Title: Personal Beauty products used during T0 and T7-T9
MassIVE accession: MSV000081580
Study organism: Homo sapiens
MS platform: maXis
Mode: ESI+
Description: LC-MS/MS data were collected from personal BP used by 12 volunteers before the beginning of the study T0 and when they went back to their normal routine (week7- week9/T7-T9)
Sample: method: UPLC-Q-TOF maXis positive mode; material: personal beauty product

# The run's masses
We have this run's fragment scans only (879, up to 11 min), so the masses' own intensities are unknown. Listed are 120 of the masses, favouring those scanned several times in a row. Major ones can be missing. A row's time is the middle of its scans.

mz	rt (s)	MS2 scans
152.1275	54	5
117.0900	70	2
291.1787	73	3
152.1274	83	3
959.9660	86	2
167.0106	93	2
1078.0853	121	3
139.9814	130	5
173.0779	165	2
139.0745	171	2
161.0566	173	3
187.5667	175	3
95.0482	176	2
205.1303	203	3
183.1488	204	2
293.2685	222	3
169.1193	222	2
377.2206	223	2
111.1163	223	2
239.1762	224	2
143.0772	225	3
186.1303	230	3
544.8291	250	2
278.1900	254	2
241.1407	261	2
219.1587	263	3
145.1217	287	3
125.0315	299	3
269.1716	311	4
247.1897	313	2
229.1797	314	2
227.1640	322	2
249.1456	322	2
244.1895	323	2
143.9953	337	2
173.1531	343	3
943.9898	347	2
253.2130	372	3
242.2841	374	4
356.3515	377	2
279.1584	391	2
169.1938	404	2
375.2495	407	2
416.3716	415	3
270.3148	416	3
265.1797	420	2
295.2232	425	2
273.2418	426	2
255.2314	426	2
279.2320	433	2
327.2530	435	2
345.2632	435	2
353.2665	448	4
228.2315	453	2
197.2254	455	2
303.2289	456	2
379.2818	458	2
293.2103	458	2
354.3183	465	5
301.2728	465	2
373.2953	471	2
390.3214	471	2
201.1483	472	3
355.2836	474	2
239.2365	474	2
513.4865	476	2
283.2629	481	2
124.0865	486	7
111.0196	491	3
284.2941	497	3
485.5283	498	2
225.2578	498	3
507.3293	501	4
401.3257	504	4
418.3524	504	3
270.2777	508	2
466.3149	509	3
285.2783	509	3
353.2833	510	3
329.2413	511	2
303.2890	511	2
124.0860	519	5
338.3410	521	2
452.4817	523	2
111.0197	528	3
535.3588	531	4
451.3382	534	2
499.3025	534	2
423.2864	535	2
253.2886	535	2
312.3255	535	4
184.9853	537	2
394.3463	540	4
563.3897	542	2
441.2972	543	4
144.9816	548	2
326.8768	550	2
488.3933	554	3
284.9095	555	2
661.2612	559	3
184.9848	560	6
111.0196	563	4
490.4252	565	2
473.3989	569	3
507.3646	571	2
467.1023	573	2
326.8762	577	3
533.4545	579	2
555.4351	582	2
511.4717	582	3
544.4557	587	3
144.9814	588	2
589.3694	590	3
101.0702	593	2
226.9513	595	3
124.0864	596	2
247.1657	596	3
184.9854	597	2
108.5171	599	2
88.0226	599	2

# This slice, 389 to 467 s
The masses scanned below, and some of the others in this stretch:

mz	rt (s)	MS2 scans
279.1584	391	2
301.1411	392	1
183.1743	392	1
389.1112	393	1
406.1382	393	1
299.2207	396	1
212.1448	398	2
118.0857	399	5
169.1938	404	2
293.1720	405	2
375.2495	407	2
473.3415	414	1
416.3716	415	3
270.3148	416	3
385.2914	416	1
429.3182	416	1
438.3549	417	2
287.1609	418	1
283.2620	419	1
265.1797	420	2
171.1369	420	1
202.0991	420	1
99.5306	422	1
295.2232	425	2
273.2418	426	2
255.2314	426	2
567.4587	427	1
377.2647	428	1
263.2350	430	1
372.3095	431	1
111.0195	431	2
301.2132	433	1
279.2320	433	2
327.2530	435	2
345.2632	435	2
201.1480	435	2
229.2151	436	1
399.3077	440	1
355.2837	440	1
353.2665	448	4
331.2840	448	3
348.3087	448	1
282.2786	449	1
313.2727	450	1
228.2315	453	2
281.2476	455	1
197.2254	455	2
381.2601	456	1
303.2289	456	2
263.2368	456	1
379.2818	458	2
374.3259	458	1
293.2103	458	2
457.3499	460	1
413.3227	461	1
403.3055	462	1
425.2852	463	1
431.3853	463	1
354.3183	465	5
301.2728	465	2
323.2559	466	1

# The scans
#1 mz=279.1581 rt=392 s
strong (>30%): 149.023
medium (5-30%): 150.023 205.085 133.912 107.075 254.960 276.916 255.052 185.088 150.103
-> Tentatively Dibutyl phthalate, CCCCOC(=O)c1ccccc1C(=O)OCCCC or a related isomer (C16H22O4, [M+H]+). Estimated probability 0.53. Class: Benzene and substituted derivatives.
Assigned peaks:
205.085 = C12H13O3+ (loss of C4H10O)
149.023 = C8H5O3+

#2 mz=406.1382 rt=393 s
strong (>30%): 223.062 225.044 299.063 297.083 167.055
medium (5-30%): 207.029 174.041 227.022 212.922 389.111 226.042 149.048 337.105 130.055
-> Losses from the precursor: NH3 to 389.111. Formula: undetermined. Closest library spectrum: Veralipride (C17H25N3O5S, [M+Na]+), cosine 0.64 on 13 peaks; too weak to name it.

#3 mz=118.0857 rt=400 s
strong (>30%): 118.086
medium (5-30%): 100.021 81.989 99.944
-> Ion formula probably C5H12NO2+.

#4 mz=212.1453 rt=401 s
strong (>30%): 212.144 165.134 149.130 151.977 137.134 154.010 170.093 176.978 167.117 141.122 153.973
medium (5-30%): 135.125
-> Ion formula probably C15H18N+. A better scan would help confirm this. Much of the strong signal is not assigned to this ion.

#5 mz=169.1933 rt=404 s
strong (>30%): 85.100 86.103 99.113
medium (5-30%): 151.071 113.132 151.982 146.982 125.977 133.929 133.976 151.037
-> Possibly a dimer of the ion at 85.100. Small ions: 113.132 C8H17+, 85.100 C6H13+. Formula: undetermined. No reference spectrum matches.

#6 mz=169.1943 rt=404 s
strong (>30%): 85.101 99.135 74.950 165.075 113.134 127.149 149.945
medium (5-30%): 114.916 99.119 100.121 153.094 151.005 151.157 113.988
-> Ion formula C12H25+; adduct and structure open. A better scan would help confirm this. Much of the strong signal is not assigned to this ion.

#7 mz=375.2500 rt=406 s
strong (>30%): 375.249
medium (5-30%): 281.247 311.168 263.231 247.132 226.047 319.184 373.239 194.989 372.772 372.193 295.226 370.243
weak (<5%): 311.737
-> Ion formula probably C21H36NaO4+. This ion alone may not settle the call.

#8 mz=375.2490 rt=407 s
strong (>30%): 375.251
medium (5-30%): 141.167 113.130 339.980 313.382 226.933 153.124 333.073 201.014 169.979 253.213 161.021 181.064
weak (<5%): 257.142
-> Ion formula probably C21H36NaO4+. This ion alone may not settle the call.

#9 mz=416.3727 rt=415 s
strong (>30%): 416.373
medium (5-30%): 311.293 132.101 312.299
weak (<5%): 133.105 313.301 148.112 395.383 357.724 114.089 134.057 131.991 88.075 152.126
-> Small ions: 148.112 C10H14N+, 88.075 C4H10NO+. Candidate ion formulas, none certain: C24H50NO4+, score 0.51. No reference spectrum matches.

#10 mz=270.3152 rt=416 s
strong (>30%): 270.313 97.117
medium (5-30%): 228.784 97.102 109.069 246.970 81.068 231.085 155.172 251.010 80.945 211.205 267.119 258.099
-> Ion formula probably C18H40N+. A better scan would help confirm this. Much of the strong signal is not assigned to this ion.

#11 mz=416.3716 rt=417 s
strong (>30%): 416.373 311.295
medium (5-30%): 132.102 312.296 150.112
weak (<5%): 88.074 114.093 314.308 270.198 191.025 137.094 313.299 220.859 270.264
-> Tentatively CCCCCCCCCCCCCCCCCC(=O)OCCN(CCO)CCO or a related isomer (C24H49NO4, [M+H]+). A better scan would help confirm this. Estimated probability 0.51.
Assigned peaks:
416.373 = C24H50NO4+ (precursor)
314.308 = C19H40NO2+
311.295 = C20H39O2+
150.112 = C6H16NO3+
132.102 = C6H14NO2+
88.074 = C4H10NO+

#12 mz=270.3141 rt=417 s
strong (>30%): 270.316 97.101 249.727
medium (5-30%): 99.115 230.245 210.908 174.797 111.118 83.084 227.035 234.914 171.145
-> Ion formula probably C18H40N+. A better scan would help confirm this.

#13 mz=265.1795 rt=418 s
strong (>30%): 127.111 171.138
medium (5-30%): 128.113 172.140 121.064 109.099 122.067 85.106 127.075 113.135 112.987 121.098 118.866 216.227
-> Likely formula C16H24O3 ([M+H]+, ion C16H25O3+). Estimated probability 0.81.
Chance of each structure for C16H24O3 [M+H]+:
2-phenoxyethyl octanoate, CCCCCCCC(=O)OCCOc1ccccc1: 0.38
5-(1-methoxyethyl)-2-phenyl-5-propan-2-yl-1,3-dioxane, COC(C)C1(C(C)C)COC(c2ccccc2)OC1: 0.04
other: 0.58
Assigned peaks:
171.138 = C10H19O2+ (loss of C6H6O)
127.111 = C8H15O+
127.075 = C7H11O2+
121.064 = C8H9O+

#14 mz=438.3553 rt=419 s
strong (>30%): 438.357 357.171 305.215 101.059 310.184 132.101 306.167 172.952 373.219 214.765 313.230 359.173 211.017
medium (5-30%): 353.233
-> Elutes with scan 11, and the two masses fit one molecule, C24H49NO4, as [M+H]+ there and [M+Na]+ here. So this ion is probably C24H49NNaO4+.

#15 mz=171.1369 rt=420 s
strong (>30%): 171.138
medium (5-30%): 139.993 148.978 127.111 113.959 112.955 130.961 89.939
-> Ion formula probably C10H19O2+. This ion alone may not settle the call.

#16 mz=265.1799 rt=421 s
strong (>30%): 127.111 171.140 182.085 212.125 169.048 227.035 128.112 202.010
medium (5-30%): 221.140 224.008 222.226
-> Ion formula probably C16H25O3+. A better scan would help confirm this. Much of the strong signal is not assigned to this ion.

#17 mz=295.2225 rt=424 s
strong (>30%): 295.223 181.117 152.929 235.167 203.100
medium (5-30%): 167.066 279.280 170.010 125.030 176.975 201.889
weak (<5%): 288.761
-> Ion formula probably C16H32NaO3+. This ion alone may not settle the call. Much of the strong signal is not assigned to this ion.

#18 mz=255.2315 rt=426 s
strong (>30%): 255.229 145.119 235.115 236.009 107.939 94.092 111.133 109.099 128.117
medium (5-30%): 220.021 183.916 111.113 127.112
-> Ion formula C16H31O2+; adduct and structure open. This ion alone may not settle the call. Much of the strong signal is not assigned to this ion.

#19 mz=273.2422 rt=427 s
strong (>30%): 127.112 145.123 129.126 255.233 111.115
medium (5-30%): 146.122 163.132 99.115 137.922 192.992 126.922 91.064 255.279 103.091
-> Likely formula C16H32O3 ([M+H]+, ion C16H33O3+). Estimated probability 0.97.
Assigned peaks:
255.233 = C16H31O2+ (loss of H2O)
163.132 = C8H19O3+
145.123 = C8H17O2+
129.126 = C8H17O+
127.112 = C8H15O+
99.115 = C7H15+

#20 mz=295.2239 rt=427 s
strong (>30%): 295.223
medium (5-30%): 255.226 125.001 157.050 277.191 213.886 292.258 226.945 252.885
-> Comes out with scan 19, and the two masses fit one molecule, C16H32O3, as [M+H]+ there and [M+Na]+ here. The ion is then C16H32NaO3+.

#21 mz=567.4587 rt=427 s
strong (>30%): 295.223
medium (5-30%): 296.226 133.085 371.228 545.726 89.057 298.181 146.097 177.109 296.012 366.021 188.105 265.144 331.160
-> Elutes with scan 19, and the two masses fit one molecule, C16H32O3, as [M+H]+ there and [2M+Na]+ here. That would make the ion C32H64NaO6+.
Assigned peaks:
295.223 = C16H32NaO3+

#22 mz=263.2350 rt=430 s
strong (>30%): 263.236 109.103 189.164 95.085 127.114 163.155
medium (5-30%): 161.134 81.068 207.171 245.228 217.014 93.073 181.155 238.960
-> Ion formula C18H31O+; adduct and structure open. A better scan would help confirm this.

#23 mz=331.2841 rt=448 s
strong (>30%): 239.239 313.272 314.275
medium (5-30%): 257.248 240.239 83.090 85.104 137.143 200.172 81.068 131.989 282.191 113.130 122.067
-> Ion formula C19H39O4+; adduct and structure open. Estimated probability 0.99.
Assigned peaks:
313.272 = C19H37O3+ (loss of H2O)
257.248 = C16H33O2+ (loss of C3H6O2)
239.239 = C16H31O+ (loss of C3H8O3)
81.068 = C6H9+

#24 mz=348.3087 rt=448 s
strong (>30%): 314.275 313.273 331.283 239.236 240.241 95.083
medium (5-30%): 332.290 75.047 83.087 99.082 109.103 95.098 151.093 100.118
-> Ion formula probably C19H42NO4+. This ion alone may not settle the call. Much of the strong signal is not assigned to this ion.

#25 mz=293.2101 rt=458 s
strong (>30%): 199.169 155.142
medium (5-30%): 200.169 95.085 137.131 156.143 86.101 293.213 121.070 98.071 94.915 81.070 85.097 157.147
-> Ion formula probably C18H29O3+. The call may need more than this one scan. Estimated probability 0.56.
Assigned peaks:
293.213 = C18H29O3+ (precursor)
199.169 = C12H23O2+ (loss of C6H6O)
155.142 = C10H19O+
137.131 = C10H17+
95.085 = C7H11+
81.070 = C6H9+

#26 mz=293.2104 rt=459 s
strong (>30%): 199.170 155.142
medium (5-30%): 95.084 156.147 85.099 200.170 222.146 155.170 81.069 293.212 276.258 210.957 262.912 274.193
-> Candidate ion formulas, none certain: C18H29O3+, score 0.42. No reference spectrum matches.

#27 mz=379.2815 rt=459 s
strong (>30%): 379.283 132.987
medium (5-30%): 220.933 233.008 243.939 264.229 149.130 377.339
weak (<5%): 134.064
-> Ion formula C21H40NaO4+; adduct and structure open. This ion alone may not settle the call.

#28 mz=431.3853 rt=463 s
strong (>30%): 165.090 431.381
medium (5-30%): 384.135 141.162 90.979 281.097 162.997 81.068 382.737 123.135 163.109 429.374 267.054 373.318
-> Small ions: 141.162 C10H21+. Candidate ion formulas, none certain: C29H51O2+, score 0.09. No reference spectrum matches.

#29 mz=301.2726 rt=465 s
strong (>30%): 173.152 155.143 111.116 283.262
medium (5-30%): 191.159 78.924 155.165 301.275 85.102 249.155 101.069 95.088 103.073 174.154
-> Likely formula C18H36O3 ([M+H]+, ion C18H37O3+). Estimated probability 0.71.
Chance of each structure for C18H36O3 [M+H]+:
8-hydroxyoctyl decanoate, CCCCCCCCCC(=O)OCCCCCCCCO: 0.14
8-hydroxyoctan-2-yl decanoate, CCCCCCCCCC(=O)OC(C)CCCCCCO: 0.04
other: 0.82
Assigned peaks:
301.275 = C18H37O3+ (precursor)
283.262 = C18H35O2+ (loss of H2O)
173.152 = C10H21O2+
155.143 = C10H19O+
111.116 = C8H15+
85.102 = C6H13+

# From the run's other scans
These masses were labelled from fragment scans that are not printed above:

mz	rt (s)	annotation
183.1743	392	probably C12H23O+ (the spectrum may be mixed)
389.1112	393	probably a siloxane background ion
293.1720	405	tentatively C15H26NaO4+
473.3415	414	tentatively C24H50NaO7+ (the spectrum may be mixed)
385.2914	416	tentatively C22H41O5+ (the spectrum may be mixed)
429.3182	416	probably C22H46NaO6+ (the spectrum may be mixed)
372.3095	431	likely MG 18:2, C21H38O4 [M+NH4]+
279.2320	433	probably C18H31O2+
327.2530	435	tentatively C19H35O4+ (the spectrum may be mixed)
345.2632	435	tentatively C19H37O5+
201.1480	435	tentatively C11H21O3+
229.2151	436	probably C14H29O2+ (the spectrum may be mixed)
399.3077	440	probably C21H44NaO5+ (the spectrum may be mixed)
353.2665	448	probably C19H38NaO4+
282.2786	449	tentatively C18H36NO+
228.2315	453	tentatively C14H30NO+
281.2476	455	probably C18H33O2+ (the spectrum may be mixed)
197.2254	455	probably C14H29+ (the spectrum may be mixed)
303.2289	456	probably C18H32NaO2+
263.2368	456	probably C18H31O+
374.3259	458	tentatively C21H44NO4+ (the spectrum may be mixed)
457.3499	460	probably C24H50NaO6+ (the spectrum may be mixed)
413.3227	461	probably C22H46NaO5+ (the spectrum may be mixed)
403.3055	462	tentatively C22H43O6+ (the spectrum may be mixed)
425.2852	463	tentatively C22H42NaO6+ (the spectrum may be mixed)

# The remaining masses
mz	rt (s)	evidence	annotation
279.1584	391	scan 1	tentatively Dibutyl phthalate or an isomer, C16H22O4 [M+H]+, usually a lab contaminant
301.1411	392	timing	probably [M+Na]+ of the molecule that gives 279.1584 (tentatively Dibutyl phthalate or an isomer), usually a lab contaminant
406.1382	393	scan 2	unassigned
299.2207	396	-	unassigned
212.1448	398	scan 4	tentatively C15H18N+ (the spectrum may be mixed)
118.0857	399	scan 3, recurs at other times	tentatively C5H12NO2+ (perhaps background, or a peak's tail)
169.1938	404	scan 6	probably C12H25+ (the spectrum may be mixed)
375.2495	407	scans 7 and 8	tentatively C21H36NaO4+
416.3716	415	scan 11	tentatively CCCCCCCCCCCCCCCCCC(=O)OCCN(CCO)CCO or an isomer, C24H49NO4 [M+H]+, usually a lab contaminant
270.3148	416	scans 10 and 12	tentatively C18H40N+ (the spectrum may be mixed)
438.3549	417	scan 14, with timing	probably [M+Na]+ of the molecule that gives 416.3716 (tentatively CCCCCCCCCCCCCCCCCC(=O)OCCN(CCO)CCO or an isomer), usually a lab contaminant
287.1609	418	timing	probably [M+Na]+ of the molecule that gives 265.1797 (C16H24O3)
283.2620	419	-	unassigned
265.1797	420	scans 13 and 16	probably C16H24O3 [M+H]+
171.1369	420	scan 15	tentatively C10H19O2+
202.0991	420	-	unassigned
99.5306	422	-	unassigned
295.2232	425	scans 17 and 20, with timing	probably [M+Na]+ of the molecule that gives 273.2418 (C16H32O3)
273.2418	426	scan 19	probably C16H32O3 [M+H]+
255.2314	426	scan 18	probably C16H31O2+ (the spectrum may be mixed)
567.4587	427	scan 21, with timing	probably [2M+Na]+ of the molecule that gives 273.2418 (C16H32O3)
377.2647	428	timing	probably [M+Na]+ of the molecule that gives 372.3095 (likely MG 18:2)
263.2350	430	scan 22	probably C18H31O+
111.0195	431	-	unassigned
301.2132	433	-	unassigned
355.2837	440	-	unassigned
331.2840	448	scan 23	C19H39O4+
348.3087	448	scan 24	tentatively C19H42NO4+ (the spectrum may be mixed)
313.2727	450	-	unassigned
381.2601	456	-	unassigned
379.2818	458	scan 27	probably C21H40NaO4+
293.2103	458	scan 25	tentatively C18H29O3+
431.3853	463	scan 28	unassigned
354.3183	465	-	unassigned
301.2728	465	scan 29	probably C18H36O3 [M+H]+
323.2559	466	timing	probably [M+Na]+ of the molecule that gives 301.2728 (C18H36O3)

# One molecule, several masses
- At 391 s, 2 masses probably come from one molecule, tentatively Dibutyl phthalate or an isomer (C16H22O4), usually a lab contaminant: 279.1584 [M+H]+ and 301.1411 [M+Na]+.
- At 415 s, 2 masses probably come from one molecule, tentatively CCCCCCCCCCCCCCCCCC(=O)OCCN(CCO)CCO or an isomer (C24H49NO4), usually a lab contaminant: 416.3716 [M+H]+ and 438.3549 [M+Na]+.
- At 420 s, 2 masses probably come from one molecule, C16H24O3: 265.1797 [M+H]+ and 287.1609 [M+Na]+.
- At 426 s, 3 masses probably come from one molecule, C16H32O3: 273.2418 [M+H]+, 295.2232 [M+Na]+ and 567.4587 [2M+Na]+.
- At 431 s, 2 masses probably come from one molecule, likely MG 18:2 (C21H38O4): 372.3095 [M+NH4]+ and 377.2647 [M+Na]+.
- At 465 s, 2 masses probably come from one molecule, C18H36O3: 301.2728 [M+H]+ and 323.2559 [M+Na]+.